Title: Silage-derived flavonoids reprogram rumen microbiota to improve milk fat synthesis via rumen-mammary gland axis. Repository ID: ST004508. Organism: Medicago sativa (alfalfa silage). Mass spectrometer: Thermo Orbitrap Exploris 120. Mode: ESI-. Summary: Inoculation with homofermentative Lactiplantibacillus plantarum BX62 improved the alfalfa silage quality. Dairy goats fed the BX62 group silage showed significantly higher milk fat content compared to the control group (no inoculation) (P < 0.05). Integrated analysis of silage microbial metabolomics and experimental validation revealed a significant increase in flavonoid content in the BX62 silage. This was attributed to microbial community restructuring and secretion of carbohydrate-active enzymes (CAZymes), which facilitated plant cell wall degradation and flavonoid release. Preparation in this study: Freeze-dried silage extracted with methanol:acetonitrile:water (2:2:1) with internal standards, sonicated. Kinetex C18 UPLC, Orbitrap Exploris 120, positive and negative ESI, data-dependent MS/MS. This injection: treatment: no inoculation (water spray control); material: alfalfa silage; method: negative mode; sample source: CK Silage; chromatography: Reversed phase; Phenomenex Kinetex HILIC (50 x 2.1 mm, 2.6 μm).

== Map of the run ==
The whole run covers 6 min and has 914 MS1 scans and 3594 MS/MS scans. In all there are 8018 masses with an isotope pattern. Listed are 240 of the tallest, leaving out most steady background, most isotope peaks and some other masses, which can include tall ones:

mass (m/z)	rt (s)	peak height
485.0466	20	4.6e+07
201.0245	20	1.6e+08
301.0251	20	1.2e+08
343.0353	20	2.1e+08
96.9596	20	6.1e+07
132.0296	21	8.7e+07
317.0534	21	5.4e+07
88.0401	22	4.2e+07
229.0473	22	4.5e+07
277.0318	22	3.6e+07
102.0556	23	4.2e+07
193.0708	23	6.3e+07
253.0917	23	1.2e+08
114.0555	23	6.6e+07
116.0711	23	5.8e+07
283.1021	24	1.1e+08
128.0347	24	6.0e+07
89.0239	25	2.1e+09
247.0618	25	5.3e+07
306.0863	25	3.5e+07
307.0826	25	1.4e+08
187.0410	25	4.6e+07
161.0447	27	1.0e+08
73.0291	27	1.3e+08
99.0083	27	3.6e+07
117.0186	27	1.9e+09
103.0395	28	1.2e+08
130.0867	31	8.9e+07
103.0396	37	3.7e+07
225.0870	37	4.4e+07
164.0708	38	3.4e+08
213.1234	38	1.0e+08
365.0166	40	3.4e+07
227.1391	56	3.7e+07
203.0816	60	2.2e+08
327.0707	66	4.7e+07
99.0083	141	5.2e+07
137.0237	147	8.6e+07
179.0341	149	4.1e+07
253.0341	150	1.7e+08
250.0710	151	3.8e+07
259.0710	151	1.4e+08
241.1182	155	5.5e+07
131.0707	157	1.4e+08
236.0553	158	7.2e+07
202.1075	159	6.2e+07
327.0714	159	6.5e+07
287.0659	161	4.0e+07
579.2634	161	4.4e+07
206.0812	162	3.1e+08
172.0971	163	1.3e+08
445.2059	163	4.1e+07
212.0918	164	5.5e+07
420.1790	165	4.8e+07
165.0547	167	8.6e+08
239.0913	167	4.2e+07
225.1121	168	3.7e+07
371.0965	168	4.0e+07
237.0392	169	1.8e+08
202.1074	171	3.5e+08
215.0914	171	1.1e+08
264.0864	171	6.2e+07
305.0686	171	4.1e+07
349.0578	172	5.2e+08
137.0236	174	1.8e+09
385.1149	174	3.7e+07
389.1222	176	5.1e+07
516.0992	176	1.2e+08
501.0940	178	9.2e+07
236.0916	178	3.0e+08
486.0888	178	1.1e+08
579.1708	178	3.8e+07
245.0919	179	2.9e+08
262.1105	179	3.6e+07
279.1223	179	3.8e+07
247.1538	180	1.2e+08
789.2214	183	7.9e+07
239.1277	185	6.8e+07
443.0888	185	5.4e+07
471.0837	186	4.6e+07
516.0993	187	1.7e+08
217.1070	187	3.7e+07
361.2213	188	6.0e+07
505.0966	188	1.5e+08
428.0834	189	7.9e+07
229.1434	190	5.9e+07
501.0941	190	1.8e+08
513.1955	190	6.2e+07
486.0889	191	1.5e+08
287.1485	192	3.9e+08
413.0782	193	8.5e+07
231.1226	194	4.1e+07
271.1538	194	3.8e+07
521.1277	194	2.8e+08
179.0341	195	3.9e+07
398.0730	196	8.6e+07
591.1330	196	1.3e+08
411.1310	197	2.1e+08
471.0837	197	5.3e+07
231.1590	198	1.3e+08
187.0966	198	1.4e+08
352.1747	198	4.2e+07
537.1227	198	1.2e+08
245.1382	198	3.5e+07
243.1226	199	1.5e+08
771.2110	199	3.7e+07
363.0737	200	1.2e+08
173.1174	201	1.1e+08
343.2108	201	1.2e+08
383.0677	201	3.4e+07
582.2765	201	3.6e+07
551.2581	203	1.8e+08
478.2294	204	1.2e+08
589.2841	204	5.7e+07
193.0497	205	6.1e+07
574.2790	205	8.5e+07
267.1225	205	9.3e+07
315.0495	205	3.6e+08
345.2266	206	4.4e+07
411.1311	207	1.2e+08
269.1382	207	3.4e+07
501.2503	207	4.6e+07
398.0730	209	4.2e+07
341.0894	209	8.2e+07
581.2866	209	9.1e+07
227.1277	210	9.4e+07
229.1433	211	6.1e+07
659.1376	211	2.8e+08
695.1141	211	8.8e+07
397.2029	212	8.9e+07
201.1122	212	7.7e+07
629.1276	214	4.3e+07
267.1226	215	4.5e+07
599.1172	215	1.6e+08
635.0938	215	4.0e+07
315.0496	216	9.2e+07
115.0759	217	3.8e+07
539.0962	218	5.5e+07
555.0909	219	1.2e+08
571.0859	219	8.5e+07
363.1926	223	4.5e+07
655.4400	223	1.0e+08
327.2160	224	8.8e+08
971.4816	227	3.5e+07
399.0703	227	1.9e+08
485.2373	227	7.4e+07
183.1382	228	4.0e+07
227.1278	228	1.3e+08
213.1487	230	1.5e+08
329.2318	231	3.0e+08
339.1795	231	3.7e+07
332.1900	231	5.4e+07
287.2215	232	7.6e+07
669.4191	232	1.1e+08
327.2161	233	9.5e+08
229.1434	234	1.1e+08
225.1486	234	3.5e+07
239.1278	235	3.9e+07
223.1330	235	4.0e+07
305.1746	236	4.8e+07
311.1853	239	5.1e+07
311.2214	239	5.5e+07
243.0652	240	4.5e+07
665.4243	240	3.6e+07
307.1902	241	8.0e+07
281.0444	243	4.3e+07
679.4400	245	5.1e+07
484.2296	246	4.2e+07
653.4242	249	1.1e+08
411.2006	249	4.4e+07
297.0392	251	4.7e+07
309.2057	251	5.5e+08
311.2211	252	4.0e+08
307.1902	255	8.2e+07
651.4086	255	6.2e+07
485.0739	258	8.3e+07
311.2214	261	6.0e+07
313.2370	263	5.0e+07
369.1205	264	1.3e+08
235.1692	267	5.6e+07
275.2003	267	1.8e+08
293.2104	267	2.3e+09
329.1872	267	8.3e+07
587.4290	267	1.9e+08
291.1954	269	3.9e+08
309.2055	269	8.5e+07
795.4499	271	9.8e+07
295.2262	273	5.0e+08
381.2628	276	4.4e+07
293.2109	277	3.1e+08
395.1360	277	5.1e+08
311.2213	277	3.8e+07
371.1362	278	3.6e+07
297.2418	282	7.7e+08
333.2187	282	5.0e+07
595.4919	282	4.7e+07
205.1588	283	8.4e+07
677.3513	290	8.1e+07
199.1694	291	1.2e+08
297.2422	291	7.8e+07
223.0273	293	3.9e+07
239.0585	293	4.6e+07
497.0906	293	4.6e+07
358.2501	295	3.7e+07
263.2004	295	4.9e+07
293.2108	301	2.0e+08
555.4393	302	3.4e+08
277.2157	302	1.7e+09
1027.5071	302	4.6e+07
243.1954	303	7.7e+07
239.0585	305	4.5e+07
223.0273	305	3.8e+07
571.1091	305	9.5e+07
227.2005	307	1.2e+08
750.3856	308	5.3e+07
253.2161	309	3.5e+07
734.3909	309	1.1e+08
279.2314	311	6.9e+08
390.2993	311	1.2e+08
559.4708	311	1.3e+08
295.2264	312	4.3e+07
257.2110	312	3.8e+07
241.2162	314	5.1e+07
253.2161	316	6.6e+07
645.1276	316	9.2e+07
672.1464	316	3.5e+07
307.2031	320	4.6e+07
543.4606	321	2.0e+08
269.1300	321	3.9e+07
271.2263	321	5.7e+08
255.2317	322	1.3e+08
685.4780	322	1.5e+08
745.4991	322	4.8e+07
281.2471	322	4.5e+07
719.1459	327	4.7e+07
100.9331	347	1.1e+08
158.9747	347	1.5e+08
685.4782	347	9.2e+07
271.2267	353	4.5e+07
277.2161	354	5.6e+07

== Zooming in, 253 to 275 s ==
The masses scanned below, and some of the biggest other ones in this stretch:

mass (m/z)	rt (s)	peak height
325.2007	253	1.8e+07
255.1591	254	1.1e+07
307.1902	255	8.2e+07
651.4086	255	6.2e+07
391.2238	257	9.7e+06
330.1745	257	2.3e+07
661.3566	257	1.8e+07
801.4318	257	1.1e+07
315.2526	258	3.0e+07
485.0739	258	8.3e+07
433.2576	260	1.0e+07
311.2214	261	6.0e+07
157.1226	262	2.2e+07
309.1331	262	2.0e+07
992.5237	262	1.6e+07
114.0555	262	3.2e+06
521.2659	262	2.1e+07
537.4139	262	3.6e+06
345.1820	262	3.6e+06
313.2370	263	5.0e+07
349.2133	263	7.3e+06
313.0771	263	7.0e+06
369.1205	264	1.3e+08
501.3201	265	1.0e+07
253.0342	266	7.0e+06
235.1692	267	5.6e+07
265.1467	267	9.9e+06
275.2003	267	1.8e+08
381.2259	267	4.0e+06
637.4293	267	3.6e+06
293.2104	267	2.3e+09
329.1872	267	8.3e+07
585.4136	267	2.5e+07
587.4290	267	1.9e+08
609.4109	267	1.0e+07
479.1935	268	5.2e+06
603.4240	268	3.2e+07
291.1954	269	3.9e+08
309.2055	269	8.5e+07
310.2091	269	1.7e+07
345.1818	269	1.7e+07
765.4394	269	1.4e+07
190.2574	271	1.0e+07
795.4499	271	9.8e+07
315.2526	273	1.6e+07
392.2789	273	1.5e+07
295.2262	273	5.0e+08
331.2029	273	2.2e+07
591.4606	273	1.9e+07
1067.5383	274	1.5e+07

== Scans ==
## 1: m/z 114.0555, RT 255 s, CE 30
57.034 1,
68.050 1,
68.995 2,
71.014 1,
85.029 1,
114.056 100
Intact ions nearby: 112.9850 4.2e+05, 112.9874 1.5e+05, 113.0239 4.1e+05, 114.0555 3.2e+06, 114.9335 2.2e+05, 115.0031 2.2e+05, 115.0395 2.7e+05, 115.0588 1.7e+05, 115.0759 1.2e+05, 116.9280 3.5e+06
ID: The ion is C5H8NO2-. Likely class: Carboxylic acids and derivatives.
Peaks:
114.056 = precursor
85.029 = C4H5O2- loss of CH3N
71.014 = C3H3O2- loss of C2H5N
68.050 = C4H6N- loss of CH2O2
57.034 = C3H5O- loss of C2H3NO

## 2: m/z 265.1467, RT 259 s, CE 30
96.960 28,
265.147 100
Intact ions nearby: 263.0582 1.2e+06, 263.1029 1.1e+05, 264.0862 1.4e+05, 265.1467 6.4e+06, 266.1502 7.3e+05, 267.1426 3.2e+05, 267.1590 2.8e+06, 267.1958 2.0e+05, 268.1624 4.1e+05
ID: Likely formula C12H26O4S ([M-H]-, ion C12H25O4S-). Likely class: Organic sulfuric acids and derivatives.
Peaks:
265.147 = precursor
96.960 = HO4S-

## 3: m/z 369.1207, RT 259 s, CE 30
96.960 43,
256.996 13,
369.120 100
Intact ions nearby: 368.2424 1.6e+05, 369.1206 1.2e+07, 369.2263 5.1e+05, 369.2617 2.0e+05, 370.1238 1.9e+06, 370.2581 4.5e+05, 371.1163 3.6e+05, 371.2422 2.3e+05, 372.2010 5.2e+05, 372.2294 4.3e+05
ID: Best ion formula, uncertain: C14H25O9S-.
Peaks:
369.120 = precursor
256.996 = C6H9O9S-
96.960 = HO4S-

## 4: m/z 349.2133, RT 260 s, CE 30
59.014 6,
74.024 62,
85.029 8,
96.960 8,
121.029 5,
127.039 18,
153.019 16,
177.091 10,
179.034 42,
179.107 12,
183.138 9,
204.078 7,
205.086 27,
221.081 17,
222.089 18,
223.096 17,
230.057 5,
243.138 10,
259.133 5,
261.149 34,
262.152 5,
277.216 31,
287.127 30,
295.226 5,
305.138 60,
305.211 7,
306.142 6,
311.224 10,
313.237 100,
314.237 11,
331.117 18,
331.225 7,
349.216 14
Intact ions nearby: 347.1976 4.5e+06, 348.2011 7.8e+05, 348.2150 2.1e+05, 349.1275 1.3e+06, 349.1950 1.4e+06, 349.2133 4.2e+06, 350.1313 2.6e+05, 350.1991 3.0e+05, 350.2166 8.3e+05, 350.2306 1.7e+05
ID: The ion is C18H34ClO4-. This scan alone may not settle the call.

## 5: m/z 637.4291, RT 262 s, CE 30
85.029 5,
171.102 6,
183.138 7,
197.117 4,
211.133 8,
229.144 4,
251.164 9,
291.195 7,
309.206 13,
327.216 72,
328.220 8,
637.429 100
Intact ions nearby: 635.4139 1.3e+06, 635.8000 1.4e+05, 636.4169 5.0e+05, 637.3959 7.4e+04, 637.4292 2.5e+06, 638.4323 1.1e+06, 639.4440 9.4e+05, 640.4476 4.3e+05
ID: Best ion formula, uncertain: C36H61O9-.
Peaks:
637.429 = precursor
327.216 = C18H31O5-
309.206 = C18H29O4-
291.195 = C18H27O3-
251.164 = C15H23O3-
229.144 = C12H21O4-
211.133 = C12H19O3-
197.117 = C11H17O3-
183.138 = C11H19O2-
171.102 = C9H15O3-
85.029 = C4H5O2-

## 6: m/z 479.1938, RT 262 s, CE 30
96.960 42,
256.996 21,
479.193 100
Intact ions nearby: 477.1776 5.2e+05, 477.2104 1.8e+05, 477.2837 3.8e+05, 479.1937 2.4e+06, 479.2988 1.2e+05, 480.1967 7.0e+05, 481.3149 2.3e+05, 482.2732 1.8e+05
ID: Likely formula C21H36O10S ([M-H]-, ion C21H35O10S-).
Peaks:
479.193 = precursor
256.996 = C6H9O9S-
96.960 = HO4S-

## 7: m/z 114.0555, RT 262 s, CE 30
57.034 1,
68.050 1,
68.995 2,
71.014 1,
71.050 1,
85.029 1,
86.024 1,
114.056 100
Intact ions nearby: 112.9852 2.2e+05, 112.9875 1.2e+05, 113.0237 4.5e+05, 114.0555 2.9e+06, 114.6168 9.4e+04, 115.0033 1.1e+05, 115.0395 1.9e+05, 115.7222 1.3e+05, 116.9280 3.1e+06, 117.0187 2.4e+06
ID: The ion is C5H8NO2-. Likely class: Carboxylic acids and derivatives.
Peaks:
114.056 = precursor
86.024 = C3H4NO2- loss of C2H4
85.029 = C4H5O2- loss of CH3N
71.050 = C4H7O- loss of HNCO
71.014 = C3H3O2- loss of C2H5N
68.050 = C4H6N- loss of CH2O2
57.034 = C3H5O- loss of C2H3NO

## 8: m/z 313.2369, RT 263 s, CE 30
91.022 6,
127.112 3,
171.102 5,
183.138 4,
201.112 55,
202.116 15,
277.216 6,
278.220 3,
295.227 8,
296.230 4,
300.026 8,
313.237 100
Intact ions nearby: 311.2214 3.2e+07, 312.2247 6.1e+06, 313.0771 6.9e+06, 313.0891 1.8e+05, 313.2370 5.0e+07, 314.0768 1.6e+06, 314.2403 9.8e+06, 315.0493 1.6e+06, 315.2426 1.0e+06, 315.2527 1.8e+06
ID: [M-H]- of C18H34O4. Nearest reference: FA 18:1;O2; the fit is partial. (fatty acid).
Peaks:
313.237 = precursor
295.227 = C18H31O3- loss of H2O
277.216 = C18H29O2- loss of 2 H2O
201.112 = C10H17O4-
183.138 = C11H19O2-
171.102 = C9H15O3-
127.112 = C8H15O-

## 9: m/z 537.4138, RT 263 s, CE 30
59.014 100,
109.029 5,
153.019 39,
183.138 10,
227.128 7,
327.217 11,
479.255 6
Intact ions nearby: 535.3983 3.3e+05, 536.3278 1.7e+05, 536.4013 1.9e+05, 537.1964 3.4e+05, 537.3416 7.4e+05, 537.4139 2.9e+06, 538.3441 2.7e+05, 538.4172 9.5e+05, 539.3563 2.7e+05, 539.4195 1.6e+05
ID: By mass alone: 109.029 C6H5O2-, 59.014 C2H3O2-.

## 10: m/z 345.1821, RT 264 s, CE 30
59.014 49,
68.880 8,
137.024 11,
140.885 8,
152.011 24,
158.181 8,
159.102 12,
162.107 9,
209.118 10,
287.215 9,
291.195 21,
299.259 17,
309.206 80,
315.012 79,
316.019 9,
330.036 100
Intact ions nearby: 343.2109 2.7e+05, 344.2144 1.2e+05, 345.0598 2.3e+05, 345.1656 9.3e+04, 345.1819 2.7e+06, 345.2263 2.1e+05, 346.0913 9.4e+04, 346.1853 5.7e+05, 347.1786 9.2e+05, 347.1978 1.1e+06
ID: The ion is C18H30ClO4-. This ion alone may not settle the call.

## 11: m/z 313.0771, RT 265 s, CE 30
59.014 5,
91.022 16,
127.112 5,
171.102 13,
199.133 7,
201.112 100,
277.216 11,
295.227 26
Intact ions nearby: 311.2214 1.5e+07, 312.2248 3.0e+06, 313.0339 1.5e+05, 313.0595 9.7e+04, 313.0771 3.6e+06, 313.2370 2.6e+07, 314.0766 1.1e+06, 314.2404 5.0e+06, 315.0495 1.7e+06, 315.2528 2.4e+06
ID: Candidate ion formulas, none certain: C11H21O6S2-, score 0.54. The first would be C11H22O6S2 as [M-H]-. Under C11H21O6S2-: fragments: 201.112 C10H17O4-, 199.133 C11H19O3-, 171.102 C9H15O3-, 127.112 C8H15O-, 91.022 C3H7OS-, 59.014 C2H3O2-. The spectrum may be mixed.

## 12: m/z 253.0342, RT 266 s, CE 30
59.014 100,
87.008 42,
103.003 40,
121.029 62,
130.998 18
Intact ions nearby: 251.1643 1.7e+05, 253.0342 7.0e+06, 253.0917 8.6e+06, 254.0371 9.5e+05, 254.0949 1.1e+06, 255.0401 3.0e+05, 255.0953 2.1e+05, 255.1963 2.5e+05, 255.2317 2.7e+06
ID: Tentatively Benzoyl meso-tartaric acid, O=C(OC(C(=O)O)C(O)C(=O)O)c1ccccc1 (C11H10O7, [M-H]-). Likely class: Benzene and substituted derivatives. The spectrum may be mixed.
Chance of each structure for C11H10O7 [M-H]-:
Benzoyl meso-tartaric acid, O=C(OC(C(=O)O)C(O)C(=O)O)c1ccccc1: 0.67
4-benzoyloxy-2,3-dihydroxy-4-oxobutanoic acid, O=C(OC(=O)C(O)C(O)C(=O)O)c1ccccc1: 0.08
not listed: 0.25
Peaks:
130.998 = C4H3O5-
121.029 = C7H5O2-
103.003 = C3H3O4-
87.008 = C3H3O3-
59.014 = C2H3O2-

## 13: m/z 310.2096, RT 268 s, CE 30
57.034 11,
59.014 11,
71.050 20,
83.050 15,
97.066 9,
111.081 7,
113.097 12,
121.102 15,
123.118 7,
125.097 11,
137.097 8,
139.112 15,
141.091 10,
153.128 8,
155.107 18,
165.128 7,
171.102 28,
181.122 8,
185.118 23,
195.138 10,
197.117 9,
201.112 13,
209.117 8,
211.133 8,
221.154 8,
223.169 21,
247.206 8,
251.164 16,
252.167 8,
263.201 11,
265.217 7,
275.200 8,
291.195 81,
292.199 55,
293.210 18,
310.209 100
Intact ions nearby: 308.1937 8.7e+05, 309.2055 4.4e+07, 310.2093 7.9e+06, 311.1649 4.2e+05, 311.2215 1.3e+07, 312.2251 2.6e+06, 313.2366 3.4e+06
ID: The ion is C18H29O4-. What was isolated is the M+1 isotope of that ion.

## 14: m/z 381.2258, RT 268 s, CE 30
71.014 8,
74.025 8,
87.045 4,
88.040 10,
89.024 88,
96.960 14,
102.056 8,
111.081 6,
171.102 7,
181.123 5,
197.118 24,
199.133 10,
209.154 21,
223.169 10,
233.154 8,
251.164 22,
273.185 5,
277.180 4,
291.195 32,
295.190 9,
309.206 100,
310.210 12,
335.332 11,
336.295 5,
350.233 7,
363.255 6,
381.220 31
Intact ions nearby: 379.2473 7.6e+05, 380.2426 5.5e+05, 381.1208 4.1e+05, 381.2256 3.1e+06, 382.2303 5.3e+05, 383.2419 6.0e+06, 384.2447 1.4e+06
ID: Candidate ion formulas, none certain: C21H33O6-, score 0.50. The first would be C21H34O6 as [M-H]-. Under C21H33O6-: peaks explained: 309.206 C18H29O4-, 295.190 C17H27O4-, 291.195 C18H27O3-, 277.180 C17H25O3-, 273.185 C18H25O2-, 251.164 C15H23O3-, 233.154 C15H21O2-, 223.169 C14H23O2-, 209.154 C13H21O2-, 199.133 C11H19O3-, 197.118 C11H17O3-, 181.123 C11H17O2-, 171.102 C9H15O3-, 111.081 C7H11O-, 89.024 C3H5O3-, 87.045 C4H7O2-, 71.014 C3H3O2-.

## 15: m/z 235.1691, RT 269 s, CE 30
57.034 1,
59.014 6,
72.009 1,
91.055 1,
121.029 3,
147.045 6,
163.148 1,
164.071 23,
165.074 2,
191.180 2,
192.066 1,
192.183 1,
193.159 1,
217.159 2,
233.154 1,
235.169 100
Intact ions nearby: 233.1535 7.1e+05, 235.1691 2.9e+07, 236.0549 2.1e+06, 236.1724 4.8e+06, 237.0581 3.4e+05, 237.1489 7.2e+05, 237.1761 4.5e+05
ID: The ion is C15H23O2-.

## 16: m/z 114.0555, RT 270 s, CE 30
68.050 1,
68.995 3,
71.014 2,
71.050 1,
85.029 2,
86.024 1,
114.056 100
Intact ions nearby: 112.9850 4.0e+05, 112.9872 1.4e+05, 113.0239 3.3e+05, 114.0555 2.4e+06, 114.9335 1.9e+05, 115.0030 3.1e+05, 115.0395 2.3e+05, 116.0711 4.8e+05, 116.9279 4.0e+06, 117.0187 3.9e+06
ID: The ion is C5H8NO2-. Likely class: Carboxylic acids and derivatives.
Peaks:
114.056 = precursor
86.024 = C3H4NO2- loss of C2H4
85.029 = C4H5O2- loss of CH3N
71.050 = C4H7O- loss of HNCO
71.014 = C3H3O2- loss of C2H5N
68.050 = C4H6N- loss of CH2O2

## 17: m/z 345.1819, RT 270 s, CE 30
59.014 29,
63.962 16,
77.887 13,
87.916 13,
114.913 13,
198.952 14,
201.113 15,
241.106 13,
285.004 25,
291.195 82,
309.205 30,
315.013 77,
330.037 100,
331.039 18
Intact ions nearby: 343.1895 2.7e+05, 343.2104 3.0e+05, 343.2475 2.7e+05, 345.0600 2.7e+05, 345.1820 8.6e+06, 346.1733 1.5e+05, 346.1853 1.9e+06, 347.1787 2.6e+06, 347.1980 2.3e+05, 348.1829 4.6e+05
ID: The ion is C18H30ClO4-. This ion alone may not settle the call.

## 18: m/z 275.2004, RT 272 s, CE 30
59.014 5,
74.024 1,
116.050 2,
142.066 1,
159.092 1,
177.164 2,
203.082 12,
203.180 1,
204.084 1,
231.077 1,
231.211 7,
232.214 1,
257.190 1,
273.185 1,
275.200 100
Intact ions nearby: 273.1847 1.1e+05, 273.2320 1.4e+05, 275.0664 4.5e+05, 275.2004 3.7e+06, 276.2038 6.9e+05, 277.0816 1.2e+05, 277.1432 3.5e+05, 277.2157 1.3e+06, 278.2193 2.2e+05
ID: The ion is C18H27O2-. Likely class: Fatty Acyls.
Peaks:
275.200 = precursor
257.190 = C18H25O- loss of H2O
231.211 = C17H27- loss of CO2
203.180 = C15H23- loss of C3H4O2
177.164 = C13H21- loss of C5H6O2
59.014 = C2H3O2-

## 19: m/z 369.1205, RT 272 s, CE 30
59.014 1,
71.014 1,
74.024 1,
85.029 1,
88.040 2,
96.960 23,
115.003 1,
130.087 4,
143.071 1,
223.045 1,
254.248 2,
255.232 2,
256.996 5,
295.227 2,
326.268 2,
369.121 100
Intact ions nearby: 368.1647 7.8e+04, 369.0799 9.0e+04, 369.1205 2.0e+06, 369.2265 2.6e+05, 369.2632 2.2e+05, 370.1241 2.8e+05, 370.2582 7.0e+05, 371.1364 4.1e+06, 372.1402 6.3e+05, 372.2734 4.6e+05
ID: By mass alone: 143.071 C7H11O3-, 130.087 C6H12NO2-, 115.003 C4H3O4-, 88.040 C3H6NO2-, 85.029 C4H5O2-, 74.024 C2H4NO2-.

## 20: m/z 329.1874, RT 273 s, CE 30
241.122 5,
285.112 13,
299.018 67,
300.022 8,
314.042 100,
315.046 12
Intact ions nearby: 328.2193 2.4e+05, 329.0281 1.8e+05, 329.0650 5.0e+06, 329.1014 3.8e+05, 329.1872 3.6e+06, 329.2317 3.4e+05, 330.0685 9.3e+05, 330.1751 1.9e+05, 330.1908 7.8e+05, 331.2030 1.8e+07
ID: The ion is C18H30ClO3-. This ion alone may not settle the call. Some main peaks are unassigned, so the spectrum may be mixed. The spectrum may be mixed.

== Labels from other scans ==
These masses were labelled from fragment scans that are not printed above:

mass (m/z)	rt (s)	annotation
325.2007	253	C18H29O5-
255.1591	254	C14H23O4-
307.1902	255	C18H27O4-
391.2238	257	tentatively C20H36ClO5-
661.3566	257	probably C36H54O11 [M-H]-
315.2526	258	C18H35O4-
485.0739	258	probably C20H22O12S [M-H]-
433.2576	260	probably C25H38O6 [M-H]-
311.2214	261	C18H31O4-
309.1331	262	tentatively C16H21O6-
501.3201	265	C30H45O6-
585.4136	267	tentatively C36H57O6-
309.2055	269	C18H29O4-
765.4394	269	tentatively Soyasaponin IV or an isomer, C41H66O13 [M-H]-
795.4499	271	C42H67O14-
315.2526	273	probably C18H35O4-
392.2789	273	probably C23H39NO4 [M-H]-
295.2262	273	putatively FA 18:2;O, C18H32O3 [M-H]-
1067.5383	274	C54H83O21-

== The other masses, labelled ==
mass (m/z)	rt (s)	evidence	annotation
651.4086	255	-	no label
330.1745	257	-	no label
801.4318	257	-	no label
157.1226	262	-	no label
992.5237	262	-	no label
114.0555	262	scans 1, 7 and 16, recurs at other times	C5H8NO2- (perhaps background, or a peak's tail)
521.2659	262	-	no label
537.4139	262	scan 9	no label
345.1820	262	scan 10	probably C18H30ClO4-
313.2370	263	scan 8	tentatively FA 18:1;O2 or an isomer, C18H34O4 [M-H]-
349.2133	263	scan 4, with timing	probably [M+Cl]- of the molecule that gives 313.2370 (tentatively FA 18:1;O2 or an isomer)
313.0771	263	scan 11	no label
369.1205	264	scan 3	tentatively C14H25O9S-
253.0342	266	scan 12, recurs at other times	tentatively Benzoyl meso-tartaric acid, C11H10O7 [M-H]- (the spectrum may be mixed) (perhaps background, or a peak's tail)
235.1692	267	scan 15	probably C15H23O2-
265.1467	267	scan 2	probably C12H26O4S [M-H]-
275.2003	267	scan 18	C18H27O2-
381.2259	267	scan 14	no label
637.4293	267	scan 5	tentatively C36H61O9-
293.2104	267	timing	probably [M-H]- of the molecule that gives 329.1872 (C18H30O3)
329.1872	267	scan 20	probably C18H30ClO3- (the spectrum may be mixed), which with 293.2104, 587.4290 and 609.4109 fits [M+Cl]- of C18H30O3
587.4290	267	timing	probably [2M-H]- of the molecule that gives 329.1872 (C18H30O3)
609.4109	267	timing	probably [2M+Na-2H]- of the molecule that gives 329.1872 (C18H30O3)
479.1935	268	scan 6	probably C21H36O10S [M-H]-
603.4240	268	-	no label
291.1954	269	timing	probably [M-H-H2O]- of the molecule that gives 309.2055 (C18H30O4)
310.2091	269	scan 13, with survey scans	probably an isotope peak of 309.2055
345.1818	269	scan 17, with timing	probably [M+Cl]- of the molecule that gives 309.2055 (C18H30O4)
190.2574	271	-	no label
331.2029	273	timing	probably [M+Cl]- of the molecule that gives 295.2262 (putatively FA 18:2;O)
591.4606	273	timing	probably [2M-H]- of the molecule that gives 295.2262 (putatively FA 18:2;O)

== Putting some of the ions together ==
- At 263 s, 2 masses probably come from one molecule, tentatively FA 18:1;O2 or an isomer (C18H34O4): 313.2370 [M-H]- and 349.2133 [M+Cl]-.
- At 267 s, 4 masses probably come from one molecule, C18H30O3: 329.1872 [M+Cl]-, 293.2104 [M-H]-, 587.4290 [2M-H]- and 609.4109 [2M+Na-2H]-.
- At 269 s, 3 masses probably come from one molecule, C18H30O4: 309.2055 [M-H]-, 345.1818 [M+Cl]- and 291.1954 [M-H-H2O]-.
- At 273 s, 3 masses probably come from one molecule, putatively FA 18:2;O (C18H32O3): 295.2262 [M-H]-, 331.2029 [M+Cl]- and 591.4606 [2M-H]-.